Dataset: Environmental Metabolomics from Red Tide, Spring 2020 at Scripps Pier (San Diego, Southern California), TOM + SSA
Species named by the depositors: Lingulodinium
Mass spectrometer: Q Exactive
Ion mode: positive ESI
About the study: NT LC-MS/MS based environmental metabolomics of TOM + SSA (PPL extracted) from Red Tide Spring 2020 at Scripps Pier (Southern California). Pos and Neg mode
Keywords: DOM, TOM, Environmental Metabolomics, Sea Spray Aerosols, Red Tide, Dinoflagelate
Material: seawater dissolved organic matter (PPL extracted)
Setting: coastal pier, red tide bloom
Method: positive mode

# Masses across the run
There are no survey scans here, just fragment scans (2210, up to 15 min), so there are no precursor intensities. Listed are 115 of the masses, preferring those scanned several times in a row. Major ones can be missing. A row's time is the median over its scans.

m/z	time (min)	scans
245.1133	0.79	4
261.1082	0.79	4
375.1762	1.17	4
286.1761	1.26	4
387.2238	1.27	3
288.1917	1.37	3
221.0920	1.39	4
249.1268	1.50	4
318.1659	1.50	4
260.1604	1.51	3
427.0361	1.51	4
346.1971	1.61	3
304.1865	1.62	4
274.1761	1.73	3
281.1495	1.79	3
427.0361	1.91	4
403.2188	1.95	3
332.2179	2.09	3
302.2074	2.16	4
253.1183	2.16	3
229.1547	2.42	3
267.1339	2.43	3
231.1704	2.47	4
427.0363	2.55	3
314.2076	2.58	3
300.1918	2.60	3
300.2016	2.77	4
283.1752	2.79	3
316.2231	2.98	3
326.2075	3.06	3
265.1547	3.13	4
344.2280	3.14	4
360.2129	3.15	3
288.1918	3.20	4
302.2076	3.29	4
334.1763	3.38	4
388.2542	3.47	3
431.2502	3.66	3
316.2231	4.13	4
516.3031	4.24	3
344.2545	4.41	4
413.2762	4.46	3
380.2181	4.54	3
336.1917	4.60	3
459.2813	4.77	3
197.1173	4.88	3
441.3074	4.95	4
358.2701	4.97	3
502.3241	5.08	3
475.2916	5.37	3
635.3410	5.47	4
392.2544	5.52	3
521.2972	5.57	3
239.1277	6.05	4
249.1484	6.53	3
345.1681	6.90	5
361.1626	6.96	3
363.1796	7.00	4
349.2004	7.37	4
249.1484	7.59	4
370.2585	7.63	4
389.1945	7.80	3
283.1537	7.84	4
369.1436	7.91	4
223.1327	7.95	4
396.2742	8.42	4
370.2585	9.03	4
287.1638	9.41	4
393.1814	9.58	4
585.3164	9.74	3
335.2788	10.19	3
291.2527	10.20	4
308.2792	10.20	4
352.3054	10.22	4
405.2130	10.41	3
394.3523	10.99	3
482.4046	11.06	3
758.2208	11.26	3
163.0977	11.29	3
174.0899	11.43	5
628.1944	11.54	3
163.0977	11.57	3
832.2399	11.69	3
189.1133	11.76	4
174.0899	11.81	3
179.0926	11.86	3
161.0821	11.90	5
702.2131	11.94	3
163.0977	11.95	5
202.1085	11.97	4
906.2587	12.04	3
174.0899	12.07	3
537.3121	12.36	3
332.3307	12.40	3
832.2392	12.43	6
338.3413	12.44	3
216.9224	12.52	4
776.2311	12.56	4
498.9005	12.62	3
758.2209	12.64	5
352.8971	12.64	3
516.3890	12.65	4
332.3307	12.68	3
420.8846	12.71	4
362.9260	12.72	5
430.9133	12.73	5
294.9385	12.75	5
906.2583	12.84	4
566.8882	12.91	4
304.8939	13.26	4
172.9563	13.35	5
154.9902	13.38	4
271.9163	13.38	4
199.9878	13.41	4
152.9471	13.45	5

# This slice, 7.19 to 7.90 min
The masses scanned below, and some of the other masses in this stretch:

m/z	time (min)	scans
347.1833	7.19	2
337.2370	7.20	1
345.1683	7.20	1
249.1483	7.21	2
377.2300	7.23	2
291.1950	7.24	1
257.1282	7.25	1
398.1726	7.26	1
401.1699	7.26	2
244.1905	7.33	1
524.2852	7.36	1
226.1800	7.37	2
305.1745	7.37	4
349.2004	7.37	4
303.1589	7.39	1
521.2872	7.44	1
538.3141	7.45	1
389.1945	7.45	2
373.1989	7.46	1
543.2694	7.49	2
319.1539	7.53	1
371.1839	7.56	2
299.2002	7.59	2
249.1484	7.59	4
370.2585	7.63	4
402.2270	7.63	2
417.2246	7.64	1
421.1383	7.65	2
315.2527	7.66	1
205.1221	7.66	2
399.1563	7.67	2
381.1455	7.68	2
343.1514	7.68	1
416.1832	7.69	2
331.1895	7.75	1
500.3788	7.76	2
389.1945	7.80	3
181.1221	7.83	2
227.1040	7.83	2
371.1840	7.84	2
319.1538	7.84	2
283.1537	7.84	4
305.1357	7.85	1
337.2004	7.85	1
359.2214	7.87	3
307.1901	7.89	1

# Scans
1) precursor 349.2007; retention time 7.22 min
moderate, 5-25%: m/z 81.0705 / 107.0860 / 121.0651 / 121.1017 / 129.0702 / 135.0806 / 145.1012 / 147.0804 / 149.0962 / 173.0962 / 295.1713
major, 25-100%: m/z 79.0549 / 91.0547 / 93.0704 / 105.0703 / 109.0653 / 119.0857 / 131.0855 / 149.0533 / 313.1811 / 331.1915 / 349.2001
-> Ion C20H29O5+, likely [M+H]+ of C20H28O5; structure open. Estimated probability 0.84.
Assigned peaks:
  79.0549 C6H7+
  81.0705 C6H9+
  91.0547 C7H7+
  93.0704 C7H9+
  105.0703 C8H9+
  107.0860 C8H11+
  109.0653 C7H9O+
  119.0857 C9H11+
  121.0651 C8H9O+
  121.1017 C9H13+
  129.0702 C10H9+
  131.0855 C10H11+
  135.0806 C9H11O+
  145.1012 C11H13+
  147.0804 C10H11O+
  149.0962 C10H13O+
  173.0962 C12H13O+
  313.1811 C20H25O3+
  331.1915 C20H27O4+
  349.2001 C20H29O5+ (precursor)

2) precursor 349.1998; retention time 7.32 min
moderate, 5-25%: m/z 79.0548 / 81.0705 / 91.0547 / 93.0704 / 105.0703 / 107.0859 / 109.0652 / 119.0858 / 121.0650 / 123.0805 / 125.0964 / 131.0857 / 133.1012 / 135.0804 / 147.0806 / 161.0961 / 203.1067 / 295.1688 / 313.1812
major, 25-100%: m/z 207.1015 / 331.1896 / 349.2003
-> The ion is C20H29O5+. Estimated probability 0.99.
Assigned peaks:
  79.0548 C6H7+
  81.0705 C6H9+
  91.0547 C7H7+
  93.0704 C7H9+
  105.0703 C8H9+
  107.0859 C8H11+
  109.0652 C7H9O+
  119.0858 C9H11+
  121.0650 C8H9O+
  123.0805 C8H11O+
  125.0964 C8H13O+
  131.0857 C10H11+
  133.1012 C10H13+
  135.0804 C9H11O+
  147.0806 C10H11O+
  161.0961 C11H13O+
  203.1067 C13H15O2+
  207.1015 C12H15O3+
  295.1688 C20H23O2+
  313.1812 C20H25O3+
  331.1896 C20H27O4+
  349.2003 C20H29O5+ (precursor)

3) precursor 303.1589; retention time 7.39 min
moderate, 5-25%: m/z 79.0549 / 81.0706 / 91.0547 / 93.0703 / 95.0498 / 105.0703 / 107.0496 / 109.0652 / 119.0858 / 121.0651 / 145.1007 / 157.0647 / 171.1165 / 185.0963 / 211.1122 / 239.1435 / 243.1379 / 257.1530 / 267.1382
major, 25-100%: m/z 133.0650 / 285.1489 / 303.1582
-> The ion is C18H23O4+. Estimated probability 0.99.
Assigned peaks:
  79.0549 C6H7+
  81.0706 C6H9+
  91.0547 C7H7+
  93.0703 C7H9+
  95.0498 C6H7O+
  105.0703 C8H9+
  107.0496 C7H7O+
  109.0652 C7H9O+
  119.0858 C9H11+
  121.0651 C8H9O+
  133.0650 C9H9O+
  145.1007 C11H13+
  157.0647 C11H9O+
  171.1165 C13H15+
  185.0963 C13H13O+
  211.1122 C15H15O+
  239.1435 C17H19O+
  243.1379 C16H19O2+
  257.1530 C17H21O2+
  267.1382 C18H19O2+
  285.1489 C18H21O3+
  303.1582 C18H23O4+ (precursor)

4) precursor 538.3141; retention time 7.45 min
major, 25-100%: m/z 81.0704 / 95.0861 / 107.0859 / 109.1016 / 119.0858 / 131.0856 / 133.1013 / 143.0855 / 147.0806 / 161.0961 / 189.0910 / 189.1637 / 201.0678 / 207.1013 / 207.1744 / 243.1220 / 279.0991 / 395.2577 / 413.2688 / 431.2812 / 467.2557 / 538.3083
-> Formula candidates: C25H49NO9P+ 0.61. Top candidate: [M+H]+ of C25H48NO9P. If C25H49NO9P+: assigned product ions: 467.2557 C25H40O6P+, 413.2688 C19H42O7P+, 395.2577 C19H40O6P+, 279.0991 C11H20O6P+, 243.1220 C12H19O5+, 207.1744 C14H23O+, 207.1013 C12H15O3+, 201.0678 C9H14O3P+, 189.1637 C14H21+, 189.0910 C12H13O2+, 161.0961 C11H13O+, 147.0806 C10H11O+, 143.0855 C11H11+, 133.1013 C10H13+, 131.0856 C10H11+, 119.0858 C9H11+, 109.1016 C8H13+, 107.0859 C8H11+, 95.0861 C7H11+, 81.0704 C6H9+.

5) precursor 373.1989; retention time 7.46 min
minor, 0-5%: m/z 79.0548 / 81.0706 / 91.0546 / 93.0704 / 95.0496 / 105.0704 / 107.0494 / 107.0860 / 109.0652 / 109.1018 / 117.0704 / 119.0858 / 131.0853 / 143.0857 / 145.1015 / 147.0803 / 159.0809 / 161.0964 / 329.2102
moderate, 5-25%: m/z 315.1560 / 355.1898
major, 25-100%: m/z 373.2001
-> Best ion formula, uncertain: C20H30NaO5+. Estimated probability 0.65.
Assigned peaks:
  79.0548 C6H7+
  81.0706 C6H9+
  91.0546 C7H7+
  93.0704 C7H9+
  95.0496 C6H7O+
  105.0704 C8H9+
  107.0494 C7H7O+
  107.0860 C8H11+
  109.0652 C7H9O+
  109.1018 C8H13+
  117.0704 C9H9+
  119.0858 C9H11+
  131.0853 C10H11+
  143.0857 C11H11+
  145.1015 C11H13+
  147.0803 C10H11O+
  159.0809 C11H11O+
  161.0964 C11H13O+
  315.1560 C17H24NaO4+
  329.2102 C19H30NaO3+
  355.1898 C20H28NaO4+
  373.2001 C20H30NaO5+ (precursor)

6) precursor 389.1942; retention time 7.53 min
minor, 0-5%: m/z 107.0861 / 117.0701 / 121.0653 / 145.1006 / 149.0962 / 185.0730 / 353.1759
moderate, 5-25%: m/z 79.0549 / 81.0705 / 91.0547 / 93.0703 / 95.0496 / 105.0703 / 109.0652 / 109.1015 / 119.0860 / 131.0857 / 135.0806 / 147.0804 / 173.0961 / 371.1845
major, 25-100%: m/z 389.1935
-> Level 3: related to the [M+H]+ ion of Bufarenogin, CC12CCC(O)CC1CCC1C2C(=O)C(O)C2(C)C(c3ccc(=O)oc3)CCC12O, with -C2H4 (-28.0313 Da). Ion C22H29O6+, neutral C22H28O6. The formula is firmer than the structure.
Assigned peaks:
  79.0549 C6H7+
  81.0705 C6H9+
  91.0547 C7H7+
  93.0703 C7H9+
  95.0496 C6H7O+
  105.0703 C8H9+
  107.0861 C8H11+
  109.0652 C7H9O+
  109.1015 C8H13+
  117.0701 C9H9+
  119.0860 C9H11+
  121.0653 C8H9O+
  131.0857 C10H11+
  145.1006 C11H13+
  147.0804 C10H11O+
  149.0962 C10H13O+
  173.0961 C12H13O+
  371.1845 C22H27O5+
  389.1935 C22H29O6+ (precursor)

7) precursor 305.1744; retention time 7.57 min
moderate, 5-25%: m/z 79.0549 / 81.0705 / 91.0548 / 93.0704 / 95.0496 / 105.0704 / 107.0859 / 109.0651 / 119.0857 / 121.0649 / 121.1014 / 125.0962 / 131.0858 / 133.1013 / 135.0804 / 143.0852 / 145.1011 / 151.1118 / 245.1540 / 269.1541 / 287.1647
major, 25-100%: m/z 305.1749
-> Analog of parthenolide (C=C1C(=O)OC2C1CCC(C)=CCCC1(C)OC21); mass difference +56.0262, +C3H4O. Likely C18H24O4, observed as [M+H]+. The scaffold is a hypothesis.
Assigned peaks:
  79.0549 C6H7+
  81.0705 C6H9+
  91.0548 C7H7+
  93.0704 C7H9+
  105.0704 C8H9+
  107.0859 C8H11+
  109.0651 C7H9O+
  119.0857 C9H11+
  121.0649 C8H9O+
  121.1014 C9H13+
  125.0962 C8H13O+
  131.0858 C10H11+
  133.1013 C10H13+
  135.0804 C9H11O+
  143.0852 C11H11+
  145.1011 C11H13+
  151.1118 C10H15O+
  245.1540 C16H21O2+
  269.1541 C18H21O2+
  287.1647 C18H23O3+
  305.1749 C18H25O4+ (precursor)

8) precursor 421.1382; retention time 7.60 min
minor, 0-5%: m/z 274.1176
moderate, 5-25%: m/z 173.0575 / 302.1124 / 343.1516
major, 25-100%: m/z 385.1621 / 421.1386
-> Ion C20H27ClNaO6+, likely [M+Na]+ of C20H27ClO6; structure open. Estimated probability 0.86.
Assigned peaks:
  173.0575 C9H10NaO2+
  302.1124 C15H19NaO5+•
  343.1516 C18H24NaO5+
  385.1621 C20H26NaO6+
  421.1386 C20H27ClNaO6+ (precursor)
Possible structures for C20H27ClO6 [M+Na]+ (probability):
  CC(C)C1(O)C(Cl)C2OC23C2(C)CCC4=C(COC4=O)C2CCC3(O)C1O 20%
  CC(C)C1C(Cl)C2OC23C2(C)CC(O)C4C(=O)OCC4C2CC2OC23C1O 17%
  CC(C)C1C(Cl)C2OC23C2(C)CC(O)C4=C(COC4=O)C2CCC3(O)C1O 10%
  C=C1CCC(O)C2(C)C=CC(=O)C(C)C2C(O)C2(O)C(C)C(=O)OC2C1Cl 6%
  none of these 47%

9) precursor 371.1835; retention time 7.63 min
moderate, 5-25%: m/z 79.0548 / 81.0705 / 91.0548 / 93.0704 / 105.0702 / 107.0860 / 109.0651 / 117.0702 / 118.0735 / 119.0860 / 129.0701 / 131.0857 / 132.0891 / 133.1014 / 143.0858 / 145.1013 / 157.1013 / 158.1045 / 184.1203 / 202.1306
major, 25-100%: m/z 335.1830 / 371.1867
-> Small ions: 157.1013 C12H13+, 145.1013 C11H13+, 143.0858 C11H11+, 133.1014 C10H13+, 131.0857 C10H11+, 129.0701 C10H9+, 119.0860 C9H11+, 117.0702 C9H9+, 109.0651 C7H9O+, 107.0860 C8H11+, 105.0702 C8H9+, 93.0704 C7H9+, 91.0548 C7H7+, 81.0705 C6H9+, 79.0548 C6H7+.

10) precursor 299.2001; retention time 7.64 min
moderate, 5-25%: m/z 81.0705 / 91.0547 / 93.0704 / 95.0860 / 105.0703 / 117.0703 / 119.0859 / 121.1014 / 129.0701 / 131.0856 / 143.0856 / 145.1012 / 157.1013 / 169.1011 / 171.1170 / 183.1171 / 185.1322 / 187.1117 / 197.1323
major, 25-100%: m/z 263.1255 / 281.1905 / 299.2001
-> The ion is C20H27O2+. Estimated probability 1.00.
Assigned peaks:
  81.0705 C6H9+
  91.0547 C7H7+
  93.0704 C7H9+
  95.0860 C7H11+
  105.0703 C8H9+
  117.0703 C9H9+
  119.0859 C9H11+
  121.1014 C9H13+
  129.0701 C10H9+
  131.0856 C10H11+
  143.0856 C11H11+
  145.1012 C11H13+
  157.1013 C12H13+
  169.1011 C13H13+
  171.1170 C13H15+
  183.1171 C14H15+
  185.1322 C14H17+
  187.1117 C13H15O+
  197.1323 C15H17+
  281.1905 C20H25O+
  299.2001 C20H27O2+ (precursor)

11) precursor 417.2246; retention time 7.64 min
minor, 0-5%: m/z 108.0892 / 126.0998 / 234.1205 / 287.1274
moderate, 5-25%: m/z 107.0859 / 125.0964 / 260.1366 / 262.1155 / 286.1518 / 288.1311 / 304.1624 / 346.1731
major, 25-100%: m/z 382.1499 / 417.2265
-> The ion is C22H34NaO6+. A better scan would help confirm this.

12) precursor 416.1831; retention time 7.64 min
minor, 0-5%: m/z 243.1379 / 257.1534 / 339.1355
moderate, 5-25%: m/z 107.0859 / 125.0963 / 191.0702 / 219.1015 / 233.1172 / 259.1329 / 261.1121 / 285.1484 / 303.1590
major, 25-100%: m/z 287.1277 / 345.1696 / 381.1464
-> Appears at about the same time as scan 8, and together they fit one molecule, C20H27ClO6, as [M+Na]+ there and [M+NH4]+ here. The ion is then C20H31ClNO6+.
Assigned peaks:
  107.0859 C8H11+
  125.0963 C8H13O+
  191.0702 C11H11O3+
  219.1015 C13H15O3+
  233.1172 C14H17O3+
  257.1534 C17H21O2+
  285.1484 C18H21O3+
  287.1277 C17H19O4+
  303.1590 C18H23O4+
  339.1355 C18H24ClO4+
  345.1696 C17H28ClNO4+•
  381.1464 C20H26ClO5+

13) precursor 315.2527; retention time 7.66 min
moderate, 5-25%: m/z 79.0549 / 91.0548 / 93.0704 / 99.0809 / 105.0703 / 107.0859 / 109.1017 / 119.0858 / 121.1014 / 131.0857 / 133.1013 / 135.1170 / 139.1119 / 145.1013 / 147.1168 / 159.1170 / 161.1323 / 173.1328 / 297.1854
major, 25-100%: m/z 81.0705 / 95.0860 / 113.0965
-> Ion C18H35O4+, likely [M+H]+ of C18H34O4; structure open. Estimated probability 0.90.
Assigned peaks:
  79.0549 C6H7+
  81.0705 C6H9+
  91.0548 C7H7+
  93.0704 C7H9+
  95.0860 C7H11+
  99.0809 C6H11O+
  105.0703 C8H9+
  107.0859 C8H11+
  109.1017 C8H13+
  113.0965 C7H13O+
  119.0858 C9H11+
  121.1014 C9H13+
  131.0857 C10H11+
  133.1013 C10H13+
  135.1170 C10H15+
  139.1119 C9H15O+
  145.1013 C11H13+
  147.1168 C11H15+
  159.1170 C12H15+
  161.1323 C12H17+
  173.1328 C13H17+

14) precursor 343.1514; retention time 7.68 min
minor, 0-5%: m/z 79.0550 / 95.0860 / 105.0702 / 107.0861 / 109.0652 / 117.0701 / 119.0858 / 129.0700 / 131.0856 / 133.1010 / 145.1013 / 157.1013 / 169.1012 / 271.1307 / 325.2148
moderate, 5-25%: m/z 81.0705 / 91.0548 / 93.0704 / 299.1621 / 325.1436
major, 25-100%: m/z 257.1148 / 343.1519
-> Ion C18H24NaO5+, likely [M+Na]+ of C18H24O5; structure open. Estimated probability 0.80.
Assigned peaks:
  79.0550 C6H7+
  81.0705 C6H9+
  91.0548 C7H7+
  93.0704 C7H9+
  95.0860 C7H11+
  105.0702 C8H9+
  107.0861 C8H11+
  109.0652 C7H9O+
  117.0701 C9H9+
  119.0858 C9H11+
  129.0700 C10H9+
  131.0856 C10H11+
  133.1010 C10H13+
  145.1013 C11H13+
  157.1013 C12H13+
  169.1012 C13H13+
  257.1148 C14H18NaO3+
  271.1307 C15H20NaO3+
  299.1621 C17H24NaO3+
  343.1519 C18H24NaO5+ (precursor)

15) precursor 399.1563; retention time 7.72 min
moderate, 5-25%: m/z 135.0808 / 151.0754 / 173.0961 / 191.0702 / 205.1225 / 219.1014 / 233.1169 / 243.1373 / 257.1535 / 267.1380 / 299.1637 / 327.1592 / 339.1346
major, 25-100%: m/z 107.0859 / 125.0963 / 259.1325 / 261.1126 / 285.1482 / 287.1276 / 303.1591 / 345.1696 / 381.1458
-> Elutes with scan 8, and the two masses fit one molecule, C20H27ClO6, as [M+Na]+ there and [M+H]+ here. Without that clue: Probably not a sample metabolite as such: calcium adduct ion, CaC17H29NO7+. Estimated probability 0.50.

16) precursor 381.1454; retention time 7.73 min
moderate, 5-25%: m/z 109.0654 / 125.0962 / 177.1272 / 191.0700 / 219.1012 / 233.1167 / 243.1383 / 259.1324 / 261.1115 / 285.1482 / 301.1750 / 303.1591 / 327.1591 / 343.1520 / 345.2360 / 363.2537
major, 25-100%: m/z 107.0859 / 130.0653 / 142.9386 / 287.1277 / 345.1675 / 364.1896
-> Small ions: 130.0653 C9H8N+, 125.0962 C8H13O+, 109.0654 C7H9O+, 107.0859 C8H11+.

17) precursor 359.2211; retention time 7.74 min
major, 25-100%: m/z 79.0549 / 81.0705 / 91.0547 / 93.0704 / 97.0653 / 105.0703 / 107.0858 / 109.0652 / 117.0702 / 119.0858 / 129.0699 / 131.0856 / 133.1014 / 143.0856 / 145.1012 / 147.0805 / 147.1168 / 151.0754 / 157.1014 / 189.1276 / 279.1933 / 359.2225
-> Ion C22H31O4+, likely [M+H]+ of C22H30O4; structure open. Estimated probability 0.94.
Assigned peaks:
  79.0549 C6H7+
  81.0705 C6H9+
  91.0547 C7H7+
  93.0704 C7H9+
  97.0653 C6H9O+
  105.0703 C8H9+
  107.0858 C8H11+
  109.0652 C7H9O+
  117.0702 C9H9+
  119.0858 C9H11+
  129.0699 C10H9+
  131.0856 C10H11+
  133.1014 C10H13+
  143.0856 C11H11+
  145.1012 C11H13+
  147.0805 C10H11O+
  147.1168 C11H15+
  151.0754 C9H11O2+
  157.1014 C12H13+
  189.1276 C13H17O+
  359.2225 C22H31O4+ (precursor)
Possible structures for C22H30O4 [M+H]+ (probability):
  Canrenoic acid, CC12CCC(=O)C=C1C=CC1C2CCC2(C)C1CCC2(O)CCC(=O)O 23%
  13-epi-13-J4-NeuroP, CCC1C(=O)C=CC1C=CC(O)CC=CCC=CCC=CCCC(=O)O 4%
  none of these 73%

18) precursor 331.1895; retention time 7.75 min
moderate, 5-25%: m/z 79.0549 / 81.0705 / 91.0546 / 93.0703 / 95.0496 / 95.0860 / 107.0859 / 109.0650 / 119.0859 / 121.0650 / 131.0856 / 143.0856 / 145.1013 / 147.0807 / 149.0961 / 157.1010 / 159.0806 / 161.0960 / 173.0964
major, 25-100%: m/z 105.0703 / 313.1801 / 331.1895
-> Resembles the [M+H]+ spectrum of 4-Androsten-11beta-ol-3,17-dione (CC12CC(O)C3C(CCC4=CC(=O)CCC43C)C1CCC2=O, m/z 303.1955); the precursor differs by +CO. Likely C20H26O4, observed as [M+H]+. Treat the relationship as a lead only.
Assigned peaks:
  79.0549 C6H7+
  81.0705 C6H9+
  91.0546 C7H7+
  93.0703 C7H9+
  95.0496 C6H7O+
  95.0860 C7H11+
  105.0703 C8H9+
  107.0859 C8H11+
  109.0650 C7H9O+
  119.0859 C9H11+
  121.0650 C8H9O+
  131.0856 C10H11+
  143.0856 C11H11+
  145.1013 C11H13+
  147.0807 C10H11O+
  149.0961 C10H13O+
  157.1010 C12H13+
  159.0806 C11H11O+
  161.0960 C11H13O+
  173.0964 C12H13O+
  331.1895 C20H27O4+ (precursor)

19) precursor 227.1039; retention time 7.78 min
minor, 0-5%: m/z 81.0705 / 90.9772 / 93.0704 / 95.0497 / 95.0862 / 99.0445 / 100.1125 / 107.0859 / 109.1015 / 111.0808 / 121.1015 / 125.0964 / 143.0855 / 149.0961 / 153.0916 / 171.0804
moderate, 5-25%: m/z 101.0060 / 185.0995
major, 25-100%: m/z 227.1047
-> The ion is C13H16NaO2+. Another ion of the same compound would help confirm this.

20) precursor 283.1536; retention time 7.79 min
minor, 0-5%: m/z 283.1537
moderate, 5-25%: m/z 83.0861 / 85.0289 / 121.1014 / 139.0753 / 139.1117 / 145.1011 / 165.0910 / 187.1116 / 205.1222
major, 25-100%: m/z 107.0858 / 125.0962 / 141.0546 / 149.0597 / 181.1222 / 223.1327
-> Ion C15H23O5+, likely [M+H]+ of C15H22O5; structure open. Estimated probability 0.89.
Assigned peaks:
  83.0861 C6H11+
  85.0289 C4H5O2+
  107.0858 C8H11+
  121.1014 C9H13+
  125.0962 C8H13O+
  139.0753 C8H11O2+
  139.1117 C9H15O+
  141.0546 C7H9O3+
  145.1011 C11H13+
  149.0597 C9H9O2+
  165.0910 C10H13O2+
  181.1222 C11H17O2+
  187.1116 C13H15O+
  205.1222 C13H17O2+
  223.1327 C13H19O3+
  283.1537 C15H23O5+ (precursor)

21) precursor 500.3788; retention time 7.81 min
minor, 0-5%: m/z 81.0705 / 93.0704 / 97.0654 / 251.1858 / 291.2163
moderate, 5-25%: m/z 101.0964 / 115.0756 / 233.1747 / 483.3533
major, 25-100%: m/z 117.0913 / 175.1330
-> [M+NH4]+ of C24H50O9, probably PPG (8), CC(O)COC(C)COC(C)COC(C)COC(C)COC(C)COC(C)COC(C)CO. Estimated probability 0.75. Likely class: Organooxygen compounds.
Assigned peaks:
  81.0705 C6H9+
  93.0704 C7H9+
  97.0654 C6H9O+
  101.0964 C6H13O+
  115.0756 C6H11O2+
  117.0913 C6H13O2+
  175.1330 C9H19O3+
  233.1747 C12H25O4+
  251.1858 C12H27O5+
  483.3533 C24H51O9+
Possible structures for C24H50O9 [M+NH4]+ (probability):
  PPG (8), CC(O)COC(C)COC(C)COC(C)COC(C)COC(C)COC(C)COC(C)CO 75%
  OCCCOCCCOCCCOCCCOCCCOCCCOCCCOCCCO 5%
  CC(O)COC(C)COC(C)COC(C)COCC(C)OCC(C)OCC(C)OCC(C)O 4%
  none of these 16%

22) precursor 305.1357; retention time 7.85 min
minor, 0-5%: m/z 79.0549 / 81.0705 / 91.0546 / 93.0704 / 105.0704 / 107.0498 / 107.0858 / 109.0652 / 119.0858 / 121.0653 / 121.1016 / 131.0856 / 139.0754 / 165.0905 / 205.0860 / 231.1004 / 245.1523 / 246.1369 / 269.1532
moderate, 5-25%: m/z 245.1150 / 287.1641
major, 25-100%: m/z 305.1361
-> Comes out with scan 20, and the two masses fit one molecule, C15H22O5, as [M+H]+ there and [M+Na]+ here. That would make the ion C15H22NaO5+.
Assigned peaks:
  79.0549 C6H7+
  81.0705 C6H9+
  91.0546 C7H7+
  93.0704 C7H9+
  105.0704 C8H9+
  107.0498 C7H7O+
  107.0858 C8H11+
  109.0652 C7H9O+
  119.0858 C9H11+
  121.0653 C8H9O+
  121.1016 C9H13+
  131.0856 C10H11+
  139.0754 C8H11O2+
  165.0905 C10H13O2+
  205.0860 C12H13O3+
  231.1004 C12H16NaO3+
  245.1150 C13H18NaO3+
  305.1361 C15H22NaO5+ (precursor)

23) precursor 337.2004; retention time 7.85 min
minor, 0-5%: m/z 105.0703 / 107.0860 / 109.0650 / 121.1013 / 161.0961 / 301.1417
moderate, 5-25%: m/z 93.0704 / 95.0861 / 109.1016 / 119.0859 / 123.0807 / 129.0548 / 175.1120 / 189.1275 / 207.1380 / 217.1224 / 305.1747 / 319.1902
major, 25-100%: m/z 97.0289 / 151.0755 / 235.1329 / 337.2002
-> The ion is C19H29O5+. Estimated probability 1.00.
Assigned peaks:
  93.0704 C7H9+
  95.0861 C7H11+
  97.0289 C5H5O2+
  105.0703 C8H9+
  107.0860 C8H11+
  109.0650 C7H9O+
  109.1016 C8H13+
  119.0859 C9H11+
  121.1013 C9H13+
  123.0807 C8H11O+
  129.0548 C6H9O3+
  151.0755 C9H11O2+
  161.0961 C11H13O+
  175.1120 C12H15O+
  189.1275 C13H17O+
  207.1380 C13H19O2+
  217.1224 C14H17O2+
  235.1329 C14H19O3+
  305.1747 C18H25O4+
  319.1902 C19H27O4+
  337.2002 C19H29O5+ (precursor)

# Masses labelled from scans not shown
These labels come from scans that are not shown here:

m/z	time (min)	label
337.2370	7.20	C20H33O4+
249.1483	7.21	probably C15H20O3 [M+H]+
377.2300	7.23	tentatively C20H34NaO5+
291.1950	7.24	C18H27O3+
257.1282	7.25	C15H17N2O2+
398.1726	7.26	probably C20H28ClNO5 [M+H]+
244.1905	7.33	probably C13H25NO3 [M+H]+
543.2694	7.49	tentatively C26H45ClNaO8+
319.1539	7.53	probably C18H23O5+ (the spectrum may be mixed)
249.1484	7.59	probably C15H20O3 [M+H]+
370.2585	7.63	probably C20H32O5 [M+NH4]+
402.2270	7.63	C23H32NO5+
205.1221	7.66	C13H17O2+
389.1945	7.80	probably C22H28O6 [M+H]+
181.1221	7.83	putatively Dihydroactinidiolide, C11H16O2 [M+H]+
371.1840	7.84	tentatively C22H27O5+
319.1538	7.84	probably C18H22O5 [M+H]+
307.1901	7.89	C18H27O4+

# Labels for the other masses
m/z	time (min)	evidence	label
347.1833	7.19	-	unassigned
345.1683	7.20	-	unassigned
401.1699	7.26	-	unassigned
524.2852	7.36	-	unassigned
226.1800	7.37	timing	probably [M+H-H2O]+ of the molecule that gives 244.1905 (C13H25NO3)
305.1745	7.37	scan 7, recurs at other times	probably C18H24O4 [M+H]+ (perhaps background, or a peak's tail)
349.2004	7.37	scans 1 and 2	probably C20H28O5 [M+H]+
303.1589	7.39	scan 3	C18H23O4+
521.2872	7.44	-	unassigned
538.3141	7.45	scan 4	unassigned
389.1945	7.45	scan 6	probably C22H28O6 [M+H]+
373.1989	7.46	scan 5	tentatively C20H30NaO5+
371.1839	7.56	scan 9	unassigned
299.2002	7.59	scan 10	C20H27O2+
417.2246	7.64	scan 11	probably C22H34NaO6+
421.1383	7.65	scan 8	probably C20H27ClO6 [M+Na]+
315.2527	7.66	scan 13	probably C18H34O4 [M+H]+
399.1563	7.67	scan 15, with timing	probably [M+H]+ of the molecule that gives 421.1383 (C20H27ClO6)
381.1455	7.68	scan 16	unassigned
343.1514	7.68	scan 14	probably C18H24O5 [M+Na]+
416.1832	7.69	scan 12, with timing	probably [M+NH4]+ of the molecule that gives 421.1383 (C20H27ClO6)
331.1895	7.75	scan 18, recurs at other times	probably C20H26O4 [M+H]+ (perhaps background, or a peak's tail)
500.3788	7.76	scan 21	likely PPG (8), C24H50O9 [M+NH4]+, usually a lab contaminant
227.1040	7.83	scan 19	probably C13H16NaO2+
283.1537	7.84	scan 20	probably C15H22O5 [M+H]+
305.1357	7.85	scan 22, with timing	probably [M+Na]+ of the molecule that gives 283.1537 (C15H22O5)
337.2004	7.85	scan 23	C19H29O5+
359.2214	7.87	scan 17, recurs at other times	probably C22H30O4 [M+H]+ (perhaps background, or a peak's tail)

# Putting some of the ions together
- At 7.33 min, 2 masses probably come from one molecule, C13H25NO3: 244.1905 [M+H]+ and 226.1800 [M+H-H2O]+.
- At 7.65 min, 3 masses probably come from one molecule, C20H27ClO6: 421.1383 [M+Na]+, 399.1563 [M+H]+ and 416.1832 [M+NH4]+.
- At 7.84 min, 2 masses probably come from one molecule, C15H22O5: 283.1537 [M+H]+ and 305.1357 [M+Na]+.